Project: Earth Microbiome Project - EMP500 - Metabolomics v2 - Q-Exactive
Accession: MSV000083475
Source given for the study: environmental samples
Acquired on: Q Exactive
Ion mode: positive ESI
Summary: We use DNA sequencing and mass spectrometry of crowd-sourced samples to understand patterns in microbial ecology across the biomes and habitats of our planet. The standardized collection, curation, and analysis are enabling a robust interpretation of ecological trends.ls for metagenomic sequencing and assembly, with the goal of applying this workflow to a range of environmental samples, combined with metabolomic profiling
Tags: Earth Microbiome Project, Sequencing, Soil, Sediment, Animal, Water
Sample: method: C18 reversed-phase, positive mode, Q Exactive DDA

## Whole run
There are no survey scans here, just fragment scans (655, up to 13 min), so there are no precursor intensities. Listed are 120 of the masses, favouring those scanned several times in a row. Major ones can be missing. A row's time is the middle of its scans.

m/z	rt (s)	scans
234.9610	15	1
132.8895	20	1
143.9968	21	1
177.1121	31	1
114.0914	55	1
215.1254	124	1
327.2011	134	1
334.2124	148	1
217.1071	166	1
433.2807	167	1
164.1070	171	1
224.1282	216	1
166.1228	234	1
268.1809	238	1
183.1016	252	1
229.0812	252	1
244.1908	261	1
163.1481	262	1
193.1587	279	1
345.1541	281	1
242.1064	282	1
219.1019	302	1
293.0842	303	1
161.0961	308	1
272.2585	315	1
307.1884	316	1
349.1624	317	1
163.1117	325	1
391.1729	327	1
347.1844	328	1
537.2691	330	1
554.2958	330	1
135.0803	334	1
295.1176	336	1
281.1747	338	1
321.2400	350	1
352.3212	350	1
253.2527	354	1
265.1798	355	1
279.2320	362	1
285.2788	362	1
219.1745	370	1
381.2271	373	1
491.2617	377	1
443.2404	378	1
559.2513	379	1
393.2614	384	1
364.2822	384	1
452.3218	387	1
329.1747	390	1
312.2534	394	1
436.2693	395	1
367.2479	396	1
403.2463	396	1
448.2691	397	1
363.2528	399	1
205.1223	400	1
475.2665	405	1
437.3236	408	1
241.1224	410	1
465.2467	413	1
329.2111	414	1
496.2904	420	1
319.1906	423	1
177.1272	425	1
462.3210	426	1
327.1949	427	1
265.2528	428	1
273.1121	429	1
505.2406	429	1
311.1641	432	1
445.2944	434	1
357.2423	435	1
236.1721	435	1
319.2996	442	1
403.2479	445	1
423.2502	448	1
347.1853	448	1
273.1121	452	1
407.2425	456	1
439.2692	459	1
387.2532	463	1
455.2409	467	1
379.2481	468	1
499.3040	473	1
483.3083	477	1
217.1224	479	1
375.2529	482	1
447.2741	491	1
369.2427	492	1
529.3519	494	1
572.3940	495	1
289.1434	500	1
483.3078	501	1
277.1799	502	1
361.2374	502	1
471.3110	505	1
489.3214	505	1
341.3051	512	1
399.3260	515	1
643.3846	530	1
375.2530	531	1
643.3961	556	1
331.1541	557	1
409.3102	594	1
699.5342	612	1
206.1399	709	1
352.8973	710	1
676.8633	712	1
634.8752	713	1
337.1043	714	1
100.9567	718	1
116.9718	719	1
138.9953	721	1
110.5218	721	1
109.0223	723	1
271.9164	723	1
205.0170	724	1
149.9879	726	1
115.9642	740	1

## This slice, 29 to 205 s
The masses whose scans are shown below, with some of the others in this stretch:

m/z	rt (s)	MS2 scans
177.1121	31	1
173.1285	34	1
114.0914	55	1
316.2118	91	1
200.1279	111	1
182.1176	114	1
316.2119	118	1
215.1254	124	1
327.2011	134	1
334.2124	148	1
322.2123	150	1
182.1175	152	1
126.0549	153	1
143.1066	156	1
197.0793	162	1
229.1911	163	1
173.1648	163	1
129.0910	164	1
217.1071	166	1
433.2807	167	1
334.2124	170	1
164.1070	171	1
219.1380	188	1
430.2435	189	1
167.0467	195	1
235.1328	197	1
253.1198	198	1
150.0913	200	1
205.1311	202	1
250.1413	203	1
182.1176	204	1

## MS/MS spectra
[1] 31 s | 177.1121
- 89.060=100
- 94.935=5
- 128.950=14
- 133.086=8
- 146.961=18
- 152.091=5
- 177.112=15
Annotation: Composition C8H17O4+; not identified further. (p = 0.98).
Fragment ions: 89.060 C4H9O2+ (C4H8O2 lost); 133.086 C6H13O3+ (C2H4O lost); 177.112 precursor

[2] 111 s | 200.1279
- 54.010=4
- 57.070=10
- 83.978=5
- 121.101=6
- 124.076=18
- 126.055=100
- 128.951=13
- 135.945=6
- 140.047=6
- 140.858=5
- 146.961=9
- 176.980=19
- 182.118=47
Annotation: Composition C10H18NO3+; not identified further. (p = 1.00).
Fragment ions: 57.070 C4H9+; 121.101 C9H13+ (CH5NO3 lost); 124.076 C7H10NO+ (C3H8O2 lost); 126.055 C6H8NO2+ (C4H10O lost); 182.118 C10H16NO2+ (H2O lost)

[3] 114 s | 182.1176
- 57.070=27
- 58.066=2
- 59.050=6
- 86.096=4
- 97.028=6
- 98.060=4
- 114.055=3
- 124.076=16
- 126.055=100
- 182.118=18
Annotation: Composition C10H16NO2+; not identified further. (p = 1.00).
Fragment ions: 57.070 C4H9+; 59.050 C3H7O+; 97.028 C5H5O2+ (C5H11N lost); 124.076 C7H10NO+ (C3H6O lost); 126.055 C6H8NO2+ (C4H8 lost); 182.118 precursor

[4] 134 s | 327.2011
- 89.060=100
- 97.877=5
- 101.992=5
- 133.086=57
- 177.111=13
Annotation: heptaethylene glycol, OCCOCCOCCOCCOCCOCCOCCO; C14H30O8, [M+H]+. No standard was run. (p = 0.97). Likely class: Organooxygen compounds.
Chance of each structure for C14H30O8 [M+H]+: heptaethylene glycol, OCCOCCOCCOCCOCCOCCOCCO (0.97); not listed (0.03)
Fragment ions: 89.060 C4H9O2+; 133.086 C6H13O3+; 177.111 C8H17O4+

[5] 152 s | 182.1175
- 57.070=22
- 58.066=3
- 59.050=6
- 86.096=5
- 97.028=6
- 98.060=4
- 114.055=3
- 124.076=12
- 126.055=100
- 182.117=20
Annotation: Composition C10H16NO2+; not identified further. (p = 1.00).
Fragment ions: 57.070 C4H9+; 59.050 C3H7O+; 86.096 C5H12N+ (C5H4O2 lost); 97.028 C5H5O2+ (C5H11N lost); 124.076 C7H10NO+ (C3H6O lost); 126.055 C6H8NO2+ (C4H8 lost); 182.117 precursor

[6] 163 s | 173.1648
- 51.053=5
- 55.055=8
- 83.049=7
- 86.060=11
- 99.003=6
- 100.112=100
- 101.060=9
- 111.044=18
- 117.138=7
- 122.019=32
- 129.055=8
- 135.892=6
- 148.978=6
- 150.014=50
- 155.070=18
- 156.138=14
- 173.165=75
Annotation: Composition C9H21N2O+; not identified further. Possibly formed in the source. (p = 0.98).
Fragment ions: 55.055 C4H7+; 83.049 C5H7O+; 86.060 C4H8NO+ (C5H13N lost); 100.112 C6H14N+ (C3H7NO lost); 117.138 C6H17N2+ (C3H4O lost); 156.138 C9H18NO+ (NH3 lost); 173.165 precursor

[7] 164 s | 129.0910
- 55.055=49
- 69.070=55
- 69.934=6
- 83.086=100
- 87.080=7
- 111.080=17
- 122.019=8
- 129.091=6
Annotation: Likely formula C7H12O2 ([M+H]+, ion C7H13O2+). (p = 0.94). Likely class: Lactones.
Chance of each structure for C7H12O2 [M+H]+: CCC1CCCC(=O)O1 (0.04); 4-butan-2-yloxetan-2-one, CCC(C)C1CC(=O)O1 (0.04); CC1CCC(=O)OC1C (0.04); not listed (0.88)
Fragment ions: 55.055 C4H7+ (C3H6O2 lost); 69.070 C5H9+ (C2H4O2 lost); 83.086 C6H11+ (CH2O2 lost); 87.080 C5H11O+ (C2H2O lost); 111.080 C7H11O+ (H2O lost); 129.091 precursor

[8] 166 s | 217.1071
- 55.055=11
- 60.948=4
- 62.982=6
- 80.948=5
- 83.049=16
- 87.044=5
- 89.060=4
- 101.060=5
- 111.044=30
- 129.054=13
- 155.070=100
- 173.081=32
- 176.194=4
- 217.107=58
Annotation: Likely formula C10H16O5 ([M+H]+, ion C10H17O5+). (p = 0.80).
Fragment ions: 55.055 C4H7+; 83.049 C5H7O+; 87.044 C4H7O2+; 89.060 C4H9O2+; 101.060 C5H9O2+; 111.044 C6H7O2+; 129.054 C6H9O3+ (C4H8O2 lost); 155.070 C8H11O3+ (C2H6O2 lost); 173.081 C8H13O4+ (C2H4O lost); 217.107 precursor

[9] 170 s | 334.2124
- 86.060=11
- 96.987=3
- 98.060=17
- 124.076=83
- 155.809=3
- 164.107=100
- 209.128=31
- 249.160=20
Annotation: Likely formula C18H27N3O3 ([M+H]+, ion C18H28N3O3+). (p = 0.92).
Chance of each structure for C18H27N3O3 [M+H]+: O=C1CCCN1C=CCC(CCN1CCCC1=O)N1CCCC1=O (in silico) (0.07); O=C1CCCN1C1CC(N2CCCC2=O)CC(N2CCCC2=O)C1 (in silico) (0.03); not listed (0.90)
Fragment ions: 86.060 C4H8NO+; 98.060 C5H8NO+; 124.076 C7H10NO+; 164.107 C10H14NO+; 209.128 C11H17N2O2+; 249.160 C14H21N2O2+ (C4H7NO lost)

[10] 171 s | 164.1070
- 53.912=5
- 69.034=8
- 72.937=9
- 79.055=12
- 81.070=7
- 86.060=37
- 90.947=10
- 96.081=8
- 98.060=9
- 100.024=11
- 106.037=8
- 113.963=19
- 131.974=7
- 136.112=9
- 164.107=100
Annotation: Composition C10H14NO+; not identified further. (p = 0.99).
Fragment ions: 69.034 C4H5O+ (C6H9N lost); 79.055 C6H7+ (C4H7NO lost); 81.070 C6H9+ (C4H5NO lost); 86.060 C4H8NO+ (C6H6 lost); 96.081 C6H10N+ (C4H4O lost); 98.060 C5H8NO+ (C5H6 lost); 136.112 C9H14N+ (CO lost); 164.107 precursor

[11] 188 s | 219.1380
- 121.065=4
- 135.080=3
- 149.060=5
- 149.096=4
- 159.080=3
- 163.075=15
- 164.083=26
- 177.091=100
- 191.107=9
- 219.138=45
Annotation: Composition C14H19O2+; not identified further. Possibly formed in the source. (p = 0.99).
Fragment ions: 121.065 C8H9O+ (C6H10O lost); 149.060 C9H9O2+ (C5H10 lost); 163.075 C10H11O2+ (C4H8 lost); 164.083 C10H12O2+•; 177.091 C11H13O2+ (C3H6 lost); 191.107 C12H15O2+ (C2H4 lost); 219.138 precursor

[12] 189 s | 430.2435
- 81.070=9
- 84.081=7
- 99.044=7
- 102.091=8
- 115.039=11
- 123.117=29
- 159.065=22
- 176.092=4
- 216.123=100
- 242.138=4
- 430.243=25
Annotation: Composition C21H36NO8+; not identified further. (p = 0.99).
Fragment ions: 81.070 C6H9+; 84.081 C5H10N+; 99.044 C5H7O2+; 102.091 C5H12NO+; 115.039 C5H7O3+; 123.117 C9H15+; 159.065 C7H11O4+; 216.123 C10H18NO4+; 430.243 precursor

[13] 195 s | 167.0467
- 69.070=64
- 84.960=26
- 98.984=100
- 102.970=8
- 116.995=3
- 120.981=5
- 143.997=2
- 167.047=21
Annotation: Losses from the precursor: C5H8 to 98.984, H3PO4 to 69.070. Candidate ion formulas, none certain: C5H12O4P+, score 0.70. If right, neutral C5H11O4P, [M+H]+. Under C5H12O4P+: assigned product ions: 98.984 H4O4P+, 69.070 C5H9+.

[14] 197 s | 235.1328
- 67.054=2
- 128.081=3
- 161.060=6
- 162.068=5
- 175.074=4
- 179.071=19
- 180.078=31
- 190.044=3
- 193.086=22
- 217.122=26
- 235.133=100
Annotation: Composition C14H19O3+; not identified further. (p = 1.00).
Fragment ions: 67.054 C5H7+; 161.060 C10H9O2+ (C4H10O lost); 162.068 C10H10O2+•; 175.074 C11H11O2+ (C3H8O lost); 179.071 C10H11O3+ (C4H8 lost); 180.078 C10H12O3+•; 193.086 C11H13O3+ (C3H6 lost); 217.122 C14H17O2+ (H2O lost); 235.133 precursor

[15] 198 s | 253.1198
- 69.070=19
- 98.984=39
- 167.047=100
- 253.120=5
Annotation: Tentative composition C10H22O5P+. (p = 0.71).
Chance of each structure for C10H21O5P [M+H]+: CC(C)(CO)COP1(=O)OCC(C)(C)CO1 (in silico) (0.14); CCC(OP1(=O)OCC(C)(C)CO1)C(C)O (0.07); not listed (0.79)
Fragment ions: 69.070 C5H9+; 98.984 H4O4P+; 167.047 C5H12O4P+ (C5H10O lost); 253.120 precursor

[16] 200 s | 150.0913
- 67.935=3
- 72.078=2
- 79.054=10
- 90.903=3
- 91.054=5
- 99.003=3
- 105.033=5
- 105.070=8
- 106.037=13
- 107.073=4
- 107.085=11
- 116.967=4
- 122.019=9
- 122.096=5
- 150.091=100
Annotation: Likely formula C9H11NO ([M+H]+, ion C9H12NO+). (p = 0.72).
Fragment ions: 79.054 C6H7+ (C3H5NO lost); 91.054 C7H7+ (C2H5NO lost); 105.033 C7H5O+ (C2H7N lost); 105.070 C8H9+ (CH3NO lost); 107.073 C7H9N+•; 107.085 C8H11+ (HNCO lost); 122.096 C8H12N+ (CO lost); 150.091 precursor

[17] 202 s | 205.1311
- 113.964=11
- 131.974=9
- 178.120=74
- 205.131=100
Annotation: Likely formula C10H18N2O ([M+Na]+, ion C10H18N2NaO+). (p = 0.79).
Fragment ions: 178.120 C9H17NNaO+ (HCN lost); 205.131 precursor

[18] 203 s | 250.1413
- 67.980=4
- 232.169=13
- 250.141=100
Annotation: Tentative composition C12H21NNaO3+. Another ion of the same compound would help confirm this.

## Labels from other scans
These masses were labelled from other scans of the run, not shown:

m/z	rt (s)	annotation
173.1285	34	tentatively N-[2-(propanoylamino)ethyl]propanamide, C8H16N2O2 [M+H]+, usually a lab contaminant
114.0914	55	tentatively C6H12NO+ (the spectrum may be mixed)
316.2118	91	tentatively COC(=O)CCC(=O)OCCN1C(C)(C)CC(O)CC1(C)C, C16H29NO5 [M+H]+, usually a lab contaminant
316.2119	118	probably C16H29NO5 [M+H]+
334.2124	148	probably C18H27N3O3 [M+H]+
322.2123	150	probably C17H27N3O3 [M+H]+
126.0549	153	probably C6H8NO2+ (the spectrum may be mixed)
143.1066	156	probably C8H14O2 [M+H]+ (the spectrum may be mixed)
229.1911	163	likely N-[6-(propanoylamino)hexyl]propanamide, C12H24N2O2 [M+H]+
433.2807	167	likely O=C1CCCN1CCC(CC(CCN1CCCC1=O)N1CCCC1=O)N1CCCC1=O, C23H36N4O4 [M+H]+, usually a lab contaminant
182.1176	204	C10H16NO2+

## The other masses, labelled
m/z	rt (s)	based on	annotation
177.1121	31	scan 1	C8H17O4+
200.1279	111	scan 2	C10H18NO3+
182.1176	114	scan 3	C10H16NO2+
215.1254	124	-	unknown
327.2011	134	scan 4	heptaethylene glycol, C14H30O8 [M+H]+, usually a lab contaminant
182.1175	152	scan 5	C10H16NO2+
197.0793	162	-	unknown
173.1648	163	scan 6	probably C9H21N2O+
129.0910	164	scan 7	probably C7H12O2 [M+H]+
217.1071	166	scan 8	probably C10H16O5 [M+H]+
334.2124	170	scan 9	probably C18H27N3O3 [M+H]+
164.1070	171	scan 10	C10H14NO+
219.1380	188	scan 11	C14H19O2+
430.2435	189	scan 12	C21H36NO8+
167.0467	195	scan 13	unknown
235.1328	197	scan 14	C14H19O3+
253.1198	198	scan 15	tentatively C10H22O5P+
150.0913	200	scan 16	probably C9H11NO [M+H]+
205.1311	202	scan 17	probably C10H18N2O [M+Na]+
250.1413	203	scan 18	tentatively C12H21NNaO3+